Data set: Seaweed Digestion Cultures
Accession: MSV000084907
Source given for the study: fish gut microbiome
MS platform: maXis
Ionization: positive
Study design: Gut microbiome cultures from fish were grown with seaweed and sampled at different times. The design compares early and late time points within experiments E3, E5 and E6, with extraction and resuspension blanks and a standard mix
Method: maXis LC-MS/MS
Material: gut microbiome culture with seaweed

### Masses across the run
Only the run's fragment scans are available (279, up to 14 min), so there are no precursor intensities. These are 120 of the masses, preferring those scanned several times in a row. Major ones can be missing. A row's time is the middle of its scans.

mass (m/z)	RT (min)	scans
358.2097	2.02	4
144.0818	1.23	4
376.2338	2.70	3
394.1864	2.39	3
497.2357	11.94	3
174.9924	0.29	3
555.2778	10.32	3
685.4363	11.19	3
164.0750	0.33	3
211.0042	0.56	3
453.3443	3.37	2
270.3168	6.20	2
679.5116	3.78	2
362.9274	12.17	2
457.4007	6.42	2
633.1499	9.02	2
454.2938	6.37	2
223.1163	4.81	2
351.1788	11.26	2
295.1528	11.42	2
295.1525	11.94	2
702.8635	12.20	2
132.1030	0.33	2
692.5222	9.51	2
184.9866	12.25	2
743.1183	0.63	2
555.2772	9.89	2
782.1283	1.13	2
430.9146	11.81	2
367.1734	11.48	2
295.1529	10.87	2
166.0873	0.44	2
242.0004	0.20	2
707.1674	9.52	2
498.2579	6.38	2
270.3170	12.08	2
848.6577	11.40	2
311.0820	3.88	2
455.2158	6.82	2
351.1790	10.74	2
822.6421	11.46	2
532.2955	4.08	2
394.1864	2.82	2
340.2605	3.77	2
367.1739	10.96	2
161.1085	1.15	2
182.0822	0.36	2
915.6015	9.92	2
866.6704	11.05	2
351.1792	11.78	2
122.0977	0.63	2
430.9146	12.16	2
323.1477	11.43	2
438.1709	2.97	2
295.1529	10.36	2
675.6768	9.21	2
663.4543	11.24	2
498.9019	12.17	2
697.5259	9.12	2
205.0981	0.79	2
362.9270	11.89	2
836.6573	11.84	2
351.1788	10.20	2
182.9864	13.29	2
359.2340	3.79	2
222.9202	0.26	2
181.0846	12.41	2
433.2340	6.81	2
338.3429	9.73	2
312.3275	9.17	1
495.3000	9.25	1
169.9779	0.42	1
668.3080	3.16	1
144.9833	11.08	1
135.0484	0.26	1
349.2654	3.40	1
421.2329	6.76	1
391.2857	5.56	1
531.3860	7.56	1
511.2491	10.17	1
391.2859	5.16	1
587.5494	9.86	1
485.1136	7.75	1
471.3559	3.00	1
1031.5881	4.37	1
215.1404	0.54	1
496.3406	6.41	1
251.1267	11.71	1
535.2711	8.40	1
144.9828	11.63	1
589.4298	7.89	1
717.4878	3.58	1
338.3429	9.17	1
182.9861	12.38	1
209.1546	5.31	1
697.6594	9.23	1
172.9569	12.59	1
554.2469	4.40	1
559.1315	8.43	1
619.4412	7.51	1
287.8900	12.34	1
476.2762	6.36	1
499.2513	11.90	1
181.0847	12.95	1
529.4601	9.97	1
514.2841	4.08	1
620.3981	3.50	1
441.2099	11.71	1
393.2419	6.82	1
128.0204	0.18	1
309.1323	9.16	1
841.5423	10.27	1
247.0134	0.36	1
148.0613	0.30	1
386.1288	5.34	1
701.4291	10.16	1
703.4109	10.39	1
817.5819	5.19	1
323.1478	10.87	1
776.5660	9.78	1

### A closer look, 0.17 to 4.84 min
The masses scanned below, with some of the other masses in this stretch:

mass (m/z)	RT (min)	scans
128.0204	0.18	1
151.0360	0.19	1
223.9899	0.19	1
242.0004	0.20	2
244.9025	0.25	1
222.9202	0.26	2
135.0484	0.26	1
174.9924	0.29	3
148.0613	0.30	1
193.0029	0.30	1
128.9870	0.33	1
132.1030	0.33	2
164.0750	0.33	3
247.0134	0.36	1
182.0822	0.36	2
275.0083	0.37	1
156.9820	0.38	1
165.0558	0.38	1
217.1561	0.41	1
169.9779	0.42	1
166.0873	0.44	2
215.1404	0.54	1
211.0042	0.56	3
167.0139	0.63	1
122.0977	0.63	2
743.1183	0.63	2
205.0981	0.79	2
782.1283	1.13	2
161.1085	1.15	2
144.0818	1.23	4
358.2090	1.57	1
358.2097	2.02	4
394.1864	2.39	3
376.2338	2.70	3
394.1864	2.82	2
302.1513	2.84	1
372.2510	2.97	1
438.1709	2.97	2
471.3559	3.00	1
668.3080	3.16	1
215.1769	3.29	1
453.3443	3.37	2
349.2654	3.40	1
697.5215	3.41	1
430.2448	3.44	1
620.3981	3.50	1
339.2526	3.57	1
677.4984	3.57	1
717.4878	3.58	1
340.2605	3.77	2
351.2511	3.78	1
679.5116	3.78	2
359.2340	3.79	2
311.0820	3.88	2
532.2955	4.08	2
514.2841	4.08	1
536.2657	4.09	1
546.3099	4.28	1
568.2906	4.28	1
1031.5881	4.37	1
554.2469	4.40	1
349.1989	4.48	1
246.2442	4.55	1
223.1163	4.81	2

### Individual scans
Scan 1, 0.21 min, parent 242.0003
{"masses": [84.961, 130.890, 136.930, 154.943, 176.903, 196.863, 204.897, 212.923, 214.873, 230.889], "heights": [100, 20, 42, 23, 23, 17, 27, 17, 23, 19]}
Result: Reads as inorganic or metal-containing ion. This scan alone may not settle the call. Confidence 0.78.

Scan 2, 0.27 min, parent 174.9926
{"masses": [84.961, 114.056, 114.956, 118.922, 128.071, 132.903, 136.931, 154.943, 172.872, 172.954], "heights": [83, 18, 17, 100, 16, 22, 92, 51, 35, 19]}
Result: Reads as inorganic or metal-containing ion. Confidence 0.80.

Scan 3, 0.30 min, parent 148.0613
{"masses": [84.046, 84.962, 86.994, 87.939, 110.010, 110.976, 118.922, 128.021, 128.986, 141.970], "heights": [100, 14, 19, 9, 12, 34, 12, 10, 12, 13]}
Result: Mass differences fit CH2O2 + H2O to 84.046. [M+H]+ of C5H9NO4; best candidate, uncertain: glutamic acid, NC(CCC(=O)O)C(=O)O.

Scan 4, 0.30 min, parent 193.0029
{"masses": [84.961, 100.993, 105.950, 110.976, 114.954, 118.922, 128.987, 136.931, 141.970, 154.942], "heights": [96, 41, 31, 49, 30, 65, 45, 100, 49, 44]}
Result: Mass differences fit CH2O2 + H2O to 128.987.

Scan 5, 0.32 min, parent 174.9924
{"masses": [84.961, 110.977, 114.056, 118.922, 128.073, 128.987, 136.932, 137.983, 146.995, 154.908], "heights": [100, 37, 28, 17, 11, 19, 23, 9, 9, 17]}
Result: Reads as inorganic or metal-containing ion. Confidence 0.80.

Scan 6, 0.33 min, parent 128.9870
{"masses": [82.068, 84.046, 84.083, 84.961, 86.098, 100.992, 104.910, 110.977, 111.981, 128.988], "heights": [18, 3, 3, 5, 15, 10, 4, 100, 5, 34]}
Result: Mass differences fit H2O to 110.977, CO to 100.992.

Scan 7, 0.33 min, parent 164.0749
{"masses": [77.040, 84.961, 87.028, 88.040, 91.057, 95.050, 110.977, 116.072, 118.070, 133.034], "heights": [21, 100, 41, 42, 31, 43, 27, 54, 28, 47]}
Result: Mass differences fit CH5N to 133.034, CH2O2 to 118.070, CH4S to 116.072. The ion is C6H14NO2S+. Much of the strong signal is not assigned to this ion.

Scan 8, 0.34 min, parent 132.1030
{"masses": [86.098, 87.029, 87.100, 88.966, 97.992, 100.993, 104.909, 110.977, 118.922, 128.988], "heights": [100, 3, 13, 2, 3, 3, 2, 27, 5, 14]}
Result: Mass differences fit CH2O2 to 86.098. C6H14NO2+; most likely C6H13NO2 as [M+H]+. No structure assigned. This scan alone may not settle the call. Confidence 0.91.
Ranked candidates for C6H13NO2 [M+H]+:
  Leucine, CC(C)CC(N)C(=O)O 25%
  Isoleucine, CCC(C)C(N)C(=O)O 3%
  not listed 72%

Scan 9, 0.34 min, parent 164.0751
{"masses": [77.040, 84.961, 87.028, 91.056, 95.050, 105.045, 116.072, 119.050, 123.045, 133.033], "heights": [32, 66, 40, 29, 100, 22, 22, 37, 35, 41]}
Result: Mass differences fit CH5N to 133.033, CH4S to 116.072. The ion is C6H14NO2S+. Much of the strong signal is not assigned to this ion.

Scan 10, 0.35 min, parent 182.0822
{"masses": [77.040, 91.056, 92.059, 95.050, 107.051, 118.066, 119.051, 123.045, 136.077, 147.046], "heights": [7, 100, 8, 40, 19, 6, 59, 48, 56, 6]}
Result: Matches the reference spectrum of Tyrosine. Formula C9H11NO3, ion [M+H]+, structure NC(Cc1ccc(O)cc1)C(=O)O.

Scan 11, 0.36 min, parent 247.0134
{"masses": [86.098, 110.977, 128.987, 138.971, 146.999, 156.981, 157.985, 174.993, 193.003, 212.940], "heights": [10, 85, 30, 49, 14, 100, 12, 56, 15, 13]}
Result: Tentative formulas, best first: C6H7N4O5S+ 0.48; C5H13O7P2+ 0.35.

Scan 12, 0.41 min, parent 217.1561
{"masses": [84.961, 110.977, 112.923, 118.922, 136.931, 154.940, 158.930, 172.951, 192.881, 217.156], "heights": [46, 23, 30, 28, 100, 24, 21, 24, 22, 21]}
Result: No annotation.

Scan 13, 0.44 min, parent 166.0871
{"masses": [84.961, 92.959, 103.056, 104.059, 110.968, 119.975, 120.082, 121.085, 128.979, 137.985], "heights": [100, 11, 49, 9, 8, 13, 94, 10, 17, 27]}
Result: Mass differences fit CH2O2 to 120.082. Tentative composition C9H12NO2+. This scan alone may not settle the call. Much of the strong signal is not assigned to this ion.

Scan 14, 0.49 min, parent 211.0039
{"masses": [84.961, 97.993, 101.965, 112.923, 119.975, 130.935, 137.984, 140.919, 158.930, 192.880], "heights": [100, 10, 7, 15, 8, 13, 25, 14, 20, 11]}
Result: Reads as inorganic or metal-containing ion. Confidence 0.80.

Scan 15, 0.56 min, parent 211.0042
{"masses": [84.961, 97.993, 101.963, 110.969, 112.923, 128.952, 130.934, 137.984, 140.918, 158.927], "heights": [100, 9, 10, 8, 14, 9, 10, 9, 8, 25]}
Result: Reads as inorganic or metal-containing ion. Confidence 0.80.

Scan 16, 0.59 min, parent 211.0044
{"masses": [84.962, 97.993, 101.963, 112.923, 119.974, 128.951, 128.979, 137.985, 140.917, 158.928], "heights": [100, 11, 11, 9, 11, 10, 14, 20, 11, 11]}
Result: Reads as inorganic or metal-containing ion. Confidence 0.80.

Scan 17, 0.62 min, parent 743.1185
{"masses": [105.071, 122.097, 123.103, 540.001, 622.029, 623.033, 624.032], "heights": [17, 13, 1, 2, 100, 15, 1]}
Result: Small ions: 122.097 C8H12N+, 105.071 C8H9+.

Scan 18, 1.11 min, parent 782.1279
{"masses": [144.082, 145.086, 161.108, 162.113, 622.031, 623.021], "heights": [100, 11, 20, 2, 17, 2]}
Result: Small ions: 161.108 C10H13N2+, 144.082 C10H10N+.

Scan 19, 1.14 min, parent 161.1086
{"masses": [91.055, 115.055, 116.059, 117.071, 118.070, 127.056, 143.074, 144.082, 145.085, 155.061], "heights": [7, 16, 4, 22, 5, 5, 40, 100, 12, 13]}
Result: Mass differences fit NH3 to 144.082. [M+H]+ of C10H12N2, probably Tryptamine, NCCc1c[nH]c2ccccc12. Confidence 0.83. Class: Indoles and derivatives.
Ranked candidates for C10H12N2 [M+H]+:
  Tryptamine, NCCc1c[nH]c2ccccc12 83%
  not listed 17%

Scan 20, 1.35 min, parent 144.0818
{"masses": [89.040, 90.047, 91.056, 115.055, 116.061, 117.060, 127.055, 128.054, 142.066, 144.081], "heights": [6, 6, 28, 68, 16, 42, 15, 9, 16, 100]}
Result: This mass peaks at the same time as that of scan 19, and together they fit one molecule, C10H12N2, as [M+H]+ there and [M+H-NH3]+ here. That would make the ion C10H10N+.

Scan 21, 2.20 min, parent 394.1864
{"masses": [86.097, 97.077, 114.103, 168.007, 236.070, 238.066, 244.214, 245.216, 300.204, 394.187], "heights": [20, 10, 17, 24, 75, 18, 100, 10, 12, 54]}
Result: Small ions: 114.103 C5H12N3+, 97.077 C5H9N2+, 86.097 C5H12N+. Often a marker: 86.097 (leucine or isoleucine immonium); isomers are possible.

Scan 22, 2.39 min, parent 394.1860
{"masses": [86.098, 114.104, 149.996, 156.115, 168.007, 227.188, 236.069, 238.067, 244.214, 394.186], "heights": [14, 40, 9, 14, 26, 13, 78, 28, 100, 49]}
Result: Small ions: 86.098 C5H12N+.

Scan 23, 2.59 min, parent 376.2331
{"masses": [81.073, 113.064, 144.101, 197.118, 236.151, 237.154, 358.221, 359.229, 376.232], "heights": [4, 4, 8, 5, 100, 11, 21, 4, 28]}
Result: Tentative formulas, best first: C16H35NNaO7+ 0.72. The first would be C16H35NO7 as [M+Na]+.

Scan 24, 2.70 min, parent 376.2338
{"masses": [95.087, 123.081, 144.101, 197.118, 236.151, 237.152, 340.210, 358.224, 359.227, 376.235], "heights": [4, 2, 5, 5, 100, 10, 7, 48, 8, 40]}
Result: Mass differences fit H2O to 358.224. A weak lead: LDGTS 8:1;O, C18H33NO7, [M+H]+. Confidence 0.66.

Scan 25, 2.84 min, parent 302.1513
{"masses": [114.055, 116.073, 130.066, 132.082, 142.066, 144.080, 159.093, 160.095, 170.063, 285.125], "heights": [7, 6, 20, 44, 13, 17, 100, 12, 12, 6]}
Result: [M+H]+ of C16H19N3O3; probably trp-pro, NC(Cc1c[nH]c2ccccc12)C(=O)N1CCCC1C(=O)O or a near isomer. Confidence 0.84.

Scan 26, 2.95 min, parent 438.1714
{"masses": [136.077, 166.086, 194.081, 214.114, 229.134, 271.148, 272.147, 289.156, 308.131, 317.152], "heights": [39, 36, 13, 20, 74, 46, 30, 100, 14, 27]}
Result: C20H28N3O6S+; most likely C20H27N3O6S as [M+H]+. No structure assigned. This scan alone may not settle the call. Confidence 0.81.

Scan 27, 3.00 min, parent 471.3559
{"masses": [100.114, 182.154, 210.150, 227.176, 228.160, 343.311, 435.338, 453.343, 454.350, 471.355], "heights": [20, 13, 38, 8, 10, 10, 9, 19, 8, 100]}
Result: Mass differences fit 2 H2O to 435.338. [M+H]+ of C24H46N4O5; a weak lead is NCCCCCCNC(=O)CCCCC(=O)NCCCCCCNC(=O)CCCCC(=O)O or something close to it. Confidence 0.51.
Ranked candidates for C24H46N4O5 [M+H]+:
  NCCCCCCNC(=O)CCCCC(=O)NCCCCCCNC(=O)CCCCC(=O)O 40%
  not listed 60%

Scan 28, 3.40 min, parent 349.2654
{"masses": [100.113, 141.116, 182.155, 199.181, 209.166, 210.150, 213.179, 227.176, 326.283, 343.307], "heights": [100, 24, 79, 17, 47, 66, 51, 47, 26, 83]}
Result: Small ions: 100.113 C6H14N+.

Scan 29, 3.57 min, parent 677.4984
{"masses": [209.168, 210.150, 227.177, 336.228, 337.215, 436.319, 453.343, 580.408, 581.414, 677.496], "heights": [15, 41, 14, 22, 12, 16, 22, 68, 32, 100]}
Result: No confident match or formula.

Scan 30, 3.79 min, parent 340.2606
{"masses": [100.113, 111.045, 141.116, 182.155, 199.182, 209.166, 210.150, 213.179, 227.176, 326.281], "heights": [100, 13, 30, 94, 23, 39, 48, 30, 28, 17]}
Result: Tentative composition C18H34N3O3+. Confidence 0.61.
Ranked candidates for C18H33N3O3 [M+H]+:
  O=C1CCCCCNC(=O)CCCCC(=O)NCCCCCCN1 (in silico) 23%
  not listed 77%

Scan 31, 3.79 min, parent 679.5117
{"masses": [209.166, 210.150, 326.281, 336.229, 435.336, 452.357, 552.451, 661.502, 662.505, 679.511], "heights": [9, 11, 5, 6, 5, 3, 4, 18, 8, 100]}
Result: Mass differences fit H2O to 661.502. [M+H]+ of C36H66N6O6; best candidate, uncertain: O=C1CCCCC(=O)NCCCCCCNC(=O)CCCCC(=O)NCCCCCCNC(=O)CCCCC(=O)NCCCCCCN1. Confidence 0.60.
Ranked candidates for C36H66N6O6 [M+H]+:
  O=C1CCCCC(=O)NCCCCCCNC(=O)CCCCC(=O)NCCCCCCNC(=O)CCCCC(=O)NCCCCCCN1 60%
  not listed 40%

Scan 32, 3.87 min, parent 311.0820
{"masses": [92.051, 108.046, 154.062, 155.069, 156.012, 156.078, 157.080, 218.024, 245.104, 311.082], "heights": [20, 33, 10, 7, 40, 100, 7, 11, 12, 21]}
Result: [M+H]+ of C12H14N4O4S, probably Sulfadimethoxine, COc1cc(NS(=O)(=O)c2ccc(N)cc2)nc(OC)n1. Confidence 0.79.
Ranked candidates for C12H14N4O4S [M+H]+:
  Sulfadimethoxine, COc1cc(NS(=O)(=O)c2ccc(N)cc2)nc(OC)n1 79%
  sulphamoprine, COc1cc(OC)nc(NS(=O)(=O)c2ccc(N)cc2)n1 9%
  Sulfadoxine, COc1ncnc(NS(=O)(=O)c2ccc(N)cc2)c1OC 5%
  not listed 7%

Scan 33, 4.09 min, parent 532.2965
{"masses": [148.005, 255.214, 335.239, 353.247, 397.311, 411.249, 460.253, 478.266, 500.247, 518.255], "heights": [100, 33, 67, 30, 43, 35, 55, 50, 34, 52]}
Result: Mass differences fit 3 H2O to 478.266. Tentative composition C26H46NO8S+. Confidence 0.57.

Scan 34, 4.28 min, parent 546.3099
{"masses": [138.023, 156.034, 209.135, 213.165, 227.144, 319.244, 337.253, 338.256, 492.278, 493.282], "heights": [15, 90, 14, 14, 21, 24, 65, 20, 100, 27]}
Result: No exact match. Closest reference: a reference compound, CC(CCC(=O)NC(CS(=O)(=O)O)C(=O)O)C1CCC2C3C(O)CC4CC(O)CCC4(C)C3CC(O)C12C ([M+H]+ 560.2888), shifted by -13.9793 (+H2 -O). Ion C27H48NO8S+, neutral C27H47NO8S. Likely change: a carbonyl reduced to CH2. The scaffold is a hypothesis.

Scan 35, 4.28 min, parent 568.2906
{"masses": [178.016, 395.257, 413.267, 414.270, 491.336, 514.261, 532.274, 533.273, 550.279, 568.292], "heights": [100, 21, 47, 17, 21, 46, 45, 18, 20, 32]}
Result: Elutes with scan 34, and together they fit one molecule, C27H47NO8S, as [M+H]+ there and [M+Na]+ here. Mass differences fit H2O to 550.279, 2 H2O to 532.274, 3 H2O to 514.261. [M+Na]+ of C27H47NO8S; best candidate, uncertain: CC(CCC(=O)NC(CO)CS(=O)(=O)O)C1CCC2C3C(O)CC4CC(O)CCC4(C)C3CC(O)C12C. Confidence 0.67. Class: Steroids and steroid derivatives.
Ranked candidates for C27H47NO8S [M+Na]+:
  CC(CCC(=O)NC(CO)CS(=O)(=O)O)C1CCC2C3C(O)CC4CC(O)CCC4(C)C3CC(O)C12C 67%
  not listed 33%

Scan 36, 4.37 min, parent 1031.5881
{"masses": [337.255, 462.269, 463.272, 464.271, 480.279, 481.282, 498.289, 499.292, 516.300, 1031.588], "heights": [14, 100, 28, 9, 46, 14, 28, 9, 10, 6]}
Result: The ion is C52H91N2O14S2+. Confidence 1.00.

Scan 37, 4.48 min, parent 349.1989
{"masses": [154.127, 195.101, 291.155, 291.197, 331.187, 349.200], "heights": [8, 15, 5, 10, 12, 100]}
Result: Tentative composition C18H30NaO5+. Confidence 0.76.

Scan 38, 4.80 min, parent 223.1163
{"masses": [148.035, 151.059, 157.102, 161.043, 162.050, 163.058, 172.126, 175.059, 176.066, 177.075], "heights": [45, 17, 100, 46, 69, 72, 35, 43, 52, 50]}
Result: Mass differences fit C2H6O to 177.075. Tentative composition C13H19OS+. Confidence 0.69.

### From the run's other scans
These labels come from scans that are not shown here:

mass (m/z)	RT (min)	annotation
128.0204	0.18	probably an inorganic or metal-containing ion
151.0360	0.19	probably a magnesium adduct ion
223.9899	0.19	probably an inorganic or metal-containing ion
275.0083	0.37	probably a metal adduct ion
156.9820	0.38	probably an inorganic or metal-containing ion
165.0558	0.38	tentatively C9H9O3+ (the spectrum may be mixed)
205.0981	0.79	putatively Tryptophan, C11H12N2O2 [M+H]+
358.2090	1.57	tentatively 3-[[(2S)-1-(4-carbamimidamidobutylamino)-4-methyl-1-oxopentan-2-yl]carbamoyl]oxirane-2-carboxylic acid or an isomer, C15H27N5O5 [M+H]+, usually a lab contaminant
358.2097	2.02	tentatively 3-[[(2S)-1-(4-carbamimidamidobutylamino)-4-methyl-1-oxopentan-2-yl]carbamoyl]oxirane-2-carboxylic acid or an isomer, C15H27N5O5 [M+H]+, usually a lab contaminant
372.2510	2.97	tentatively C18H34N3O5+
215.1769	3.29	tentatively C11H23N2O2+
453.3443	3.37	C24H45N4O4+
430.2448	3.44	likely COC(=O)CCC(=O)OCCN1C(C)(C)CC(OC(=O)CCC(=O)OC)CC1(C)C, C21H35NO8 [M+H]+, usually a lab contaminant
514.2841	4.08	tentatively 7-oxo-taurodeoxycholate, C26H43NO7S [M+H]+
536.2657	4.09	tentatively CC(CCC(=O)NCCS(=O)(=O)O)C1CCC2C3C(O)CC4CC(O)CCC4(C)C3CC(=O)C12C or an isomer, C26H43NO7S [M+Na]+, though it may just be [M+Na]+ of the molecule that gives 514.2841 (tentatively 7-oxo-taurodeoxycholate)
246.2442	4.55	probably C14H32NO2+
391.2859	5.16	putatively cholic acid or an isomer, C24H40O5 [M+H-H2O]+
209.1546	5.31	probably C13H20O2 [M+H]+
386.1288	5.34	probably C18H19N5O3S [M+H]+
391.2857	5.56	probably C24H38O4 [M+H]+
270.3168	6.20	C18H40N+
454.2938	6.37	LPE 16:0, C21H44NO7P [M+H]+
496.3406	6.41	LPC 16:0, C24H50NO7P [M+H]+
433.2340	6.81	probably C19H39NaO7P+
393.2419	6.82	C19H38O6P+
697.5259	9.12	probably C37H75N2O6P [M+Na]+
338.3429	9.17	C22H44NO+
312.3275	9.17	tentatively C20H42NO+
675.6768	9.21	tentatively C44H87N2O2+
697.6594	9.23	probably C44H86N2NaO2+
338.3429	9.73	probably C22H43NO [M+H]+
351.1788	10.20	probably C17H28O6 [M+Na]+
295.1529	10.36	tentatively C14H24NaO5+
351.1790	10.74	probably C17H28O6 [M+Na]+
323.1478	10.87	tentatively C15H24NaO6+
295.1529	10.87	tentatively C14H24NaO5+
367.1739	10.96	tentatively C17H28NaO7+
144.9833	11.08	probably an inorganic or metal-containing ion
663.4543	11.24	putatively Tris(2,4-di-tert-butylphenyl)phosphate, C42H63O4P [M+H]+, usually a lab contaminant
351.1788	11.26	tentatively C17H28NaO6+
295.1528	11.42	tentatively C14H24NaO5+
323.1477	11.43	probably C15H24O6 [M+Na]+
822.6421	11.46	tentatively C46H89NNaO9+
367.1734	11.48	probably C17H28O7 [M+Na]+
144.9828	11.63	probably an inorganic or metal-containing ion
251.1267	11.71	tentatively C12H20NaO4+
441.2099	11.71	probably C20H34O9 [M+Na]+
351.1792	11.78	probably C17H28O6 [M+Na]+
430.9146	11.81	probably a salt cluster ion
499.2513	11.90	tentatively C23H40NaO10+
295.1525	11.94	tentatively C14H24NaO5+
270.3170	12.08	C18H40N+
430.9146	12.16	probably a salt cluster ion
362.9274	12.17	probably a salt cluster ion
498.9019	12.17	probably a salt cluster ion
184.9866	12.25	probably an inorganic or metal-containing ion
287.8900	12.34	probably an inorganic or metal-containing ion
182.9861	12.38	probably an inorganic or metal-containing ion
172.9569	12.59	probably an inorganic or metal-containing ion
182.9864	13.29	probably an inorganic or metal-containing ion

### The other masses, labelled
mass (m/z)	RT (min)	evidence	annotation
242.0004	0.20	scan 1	probably an inorganic or metal-containing ion
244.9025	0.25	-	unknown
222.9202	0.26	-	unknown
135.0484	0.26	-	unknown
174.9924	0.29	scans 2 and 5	probably an inorganic or metal-containing ion
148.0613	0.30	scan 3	tentatively glutamic acid, C5H9NO4 [M+H]+
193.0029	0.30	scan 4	unknown
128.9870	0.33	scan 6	unknown
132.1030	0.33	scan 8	probably C6H13NO2 [M+H]+
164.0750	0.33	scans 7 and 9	probably C6H14NO2S+ (the spectrum may be mixed)
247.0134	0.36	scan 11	unknown
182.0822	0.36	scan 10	putatively Tyrosine, C9H11NO3 [M+H]+
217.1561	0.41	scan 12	unknown
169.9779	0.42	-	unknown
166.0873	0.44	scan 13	tentatively C9H12NO2+ (the spectrum may be mixed)
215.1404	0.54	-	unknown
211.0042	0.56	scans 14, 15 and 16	probably an inorganic or metal-containing ion
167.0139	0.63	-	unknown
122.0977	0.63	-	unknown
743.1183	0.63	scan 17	unknown
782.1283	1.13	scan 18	unknown
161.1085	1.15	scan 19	likely Tryptamine, C10H12N2 [M+H]+
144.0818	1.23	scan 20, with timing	probably [M+H-NH3]+ of the molecule that gives 161.1085 (likely Tryptamine)
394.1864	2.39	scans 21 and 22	unknown
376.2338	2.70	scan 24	tentatively LDGTS 8:1;O, C18H33NO7 [M+H]+
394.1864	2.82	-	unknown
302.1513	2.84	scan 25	likely trp-pro or an isomer, C16H19N3O3 [M+H]+
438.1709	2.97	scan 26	probably C20H27N3O6S [M+H]+
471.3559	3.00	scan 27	tentatively NCCCCCCNC(=O)CCCCC(=O)NCCCCCCNC(=O)CCCCC(=O)O or an isomer, C24H46N4O5 [M+H]+, usually a lab contaminant
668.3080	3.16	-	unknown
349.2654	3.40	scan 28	unknown
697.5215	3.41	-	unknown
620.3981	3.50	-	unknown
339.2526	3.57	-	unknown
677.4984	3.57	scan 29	unknown
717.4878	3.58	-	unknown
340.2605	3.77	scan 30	tentatively C18H34N3O3+
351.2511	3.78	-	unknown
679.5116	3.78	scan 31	tentatively O=C1CCCCC(=O)NCCCCCCNC(=O)CCCCC(=O)NCCCCCCNC(=O)CCCCC(=O)NCCCCCCN1, C36H66N6O6 [M+H]+, usually a lab contaminant
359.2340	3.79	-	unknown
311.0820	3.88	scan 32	likely Sulfadimethoxine, C12H14N4O4S [M+H]+, often an added standard
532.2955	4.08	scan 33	tentatively C26H46NO8S+
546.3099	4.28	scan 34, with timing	probably [M+H]+ of the molecule that gives 568.2906 (C27H47NO8S)
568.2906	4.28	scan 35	tentatively CC(CCC(=O)NC(CO)CS(=O)(=O)O)C1CCC2C3C(O)CC4CC(O)CCC4(C)C3CC(O)C12C, C27H47NO8S [M+Na]+
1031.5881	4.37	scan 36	C52H91N2O14S2+
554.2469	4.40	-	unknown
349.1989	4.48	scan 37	tentatively C18H30NaO5+
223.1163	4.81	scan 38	tentatively C13H19OS+
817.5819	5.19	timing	probably [2M+H]+ of the molecule that gives 391.2859 (putatively cholic acid or an isomer)
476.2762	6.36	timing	probably [M+Na]+ of the molecule that gives 454.2938 (LPE 16:0)
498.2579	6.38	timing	probably [M+2Na-H]+ of the molecule that gives 454.2938 (LPE 16:0)
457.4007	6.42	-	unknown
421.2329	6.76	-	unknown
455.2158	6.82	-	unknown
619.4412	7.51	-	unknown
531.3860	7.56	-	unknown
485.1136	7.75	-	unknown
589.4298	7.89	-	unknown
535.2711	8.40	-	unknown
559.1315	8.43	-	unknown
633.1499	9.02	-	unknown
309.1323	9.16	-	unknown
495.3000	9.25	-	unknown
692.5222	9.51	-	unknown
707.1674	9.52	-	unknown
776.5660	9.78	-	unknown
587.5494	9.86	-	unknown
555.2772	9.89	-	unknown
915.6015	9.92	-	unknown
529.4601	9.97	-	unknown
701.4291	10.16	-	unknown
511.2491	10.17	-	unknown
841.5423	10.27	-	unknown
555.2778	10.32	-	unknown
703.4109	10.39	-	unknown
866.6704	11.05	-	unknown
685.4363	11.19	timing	probably [M+Na]+ of the molecule that gives 663.4543 (putatively Tris(2,4-di-tert-butylphenyl)phosphate), usually a lab contaminant
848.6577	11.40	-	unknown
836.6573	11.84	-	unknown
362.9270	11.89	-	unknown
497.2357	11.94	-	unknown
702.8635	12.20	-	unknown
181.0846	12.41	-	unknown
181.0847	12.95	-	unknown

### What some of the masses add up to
- At 1.15 min, 2 masses probably come from one molecule, likely Tryptamine (C10H12N2): 161.1085 [M+H]+ and 144.0818 [M+H-NH3]+.
- At 4.28 min, 2 masses probably come from one molecule, tentatively CC(CCC(=O)NC(CO)CS(=O)(=O)O)C1CCC2C3C(O)CC4CC(O)CCC4(C)C3CC(O)C12C (C27H47NO8S): 568.2906 [M+Na]+ and 546.3099 [M+H]+.
- At 5.16 min, 2 masses probably come from one molecule, putatively cholic acid or an isomer (C24H40O5): 391.2859 [M+H-H2O]+ and 817.5819 [2M+H]+.
- At 6.37 min, 3 masses probably come from one molecule, LPE 16:0 (C21H44NO7P): 454.2938 [M+H]+, 476.2762 [M+Na]+ and 498.2579 [M+2Na-H]+.
- At 11.24 min, 2 masses probably come from one molecule, putatively Tris(2,4-di-tert-butylphenyl)phosphate (C42H63O4P), usually a lab contaminant: 663.4543 [M+H]+ and 685.4363 [M+Na]+.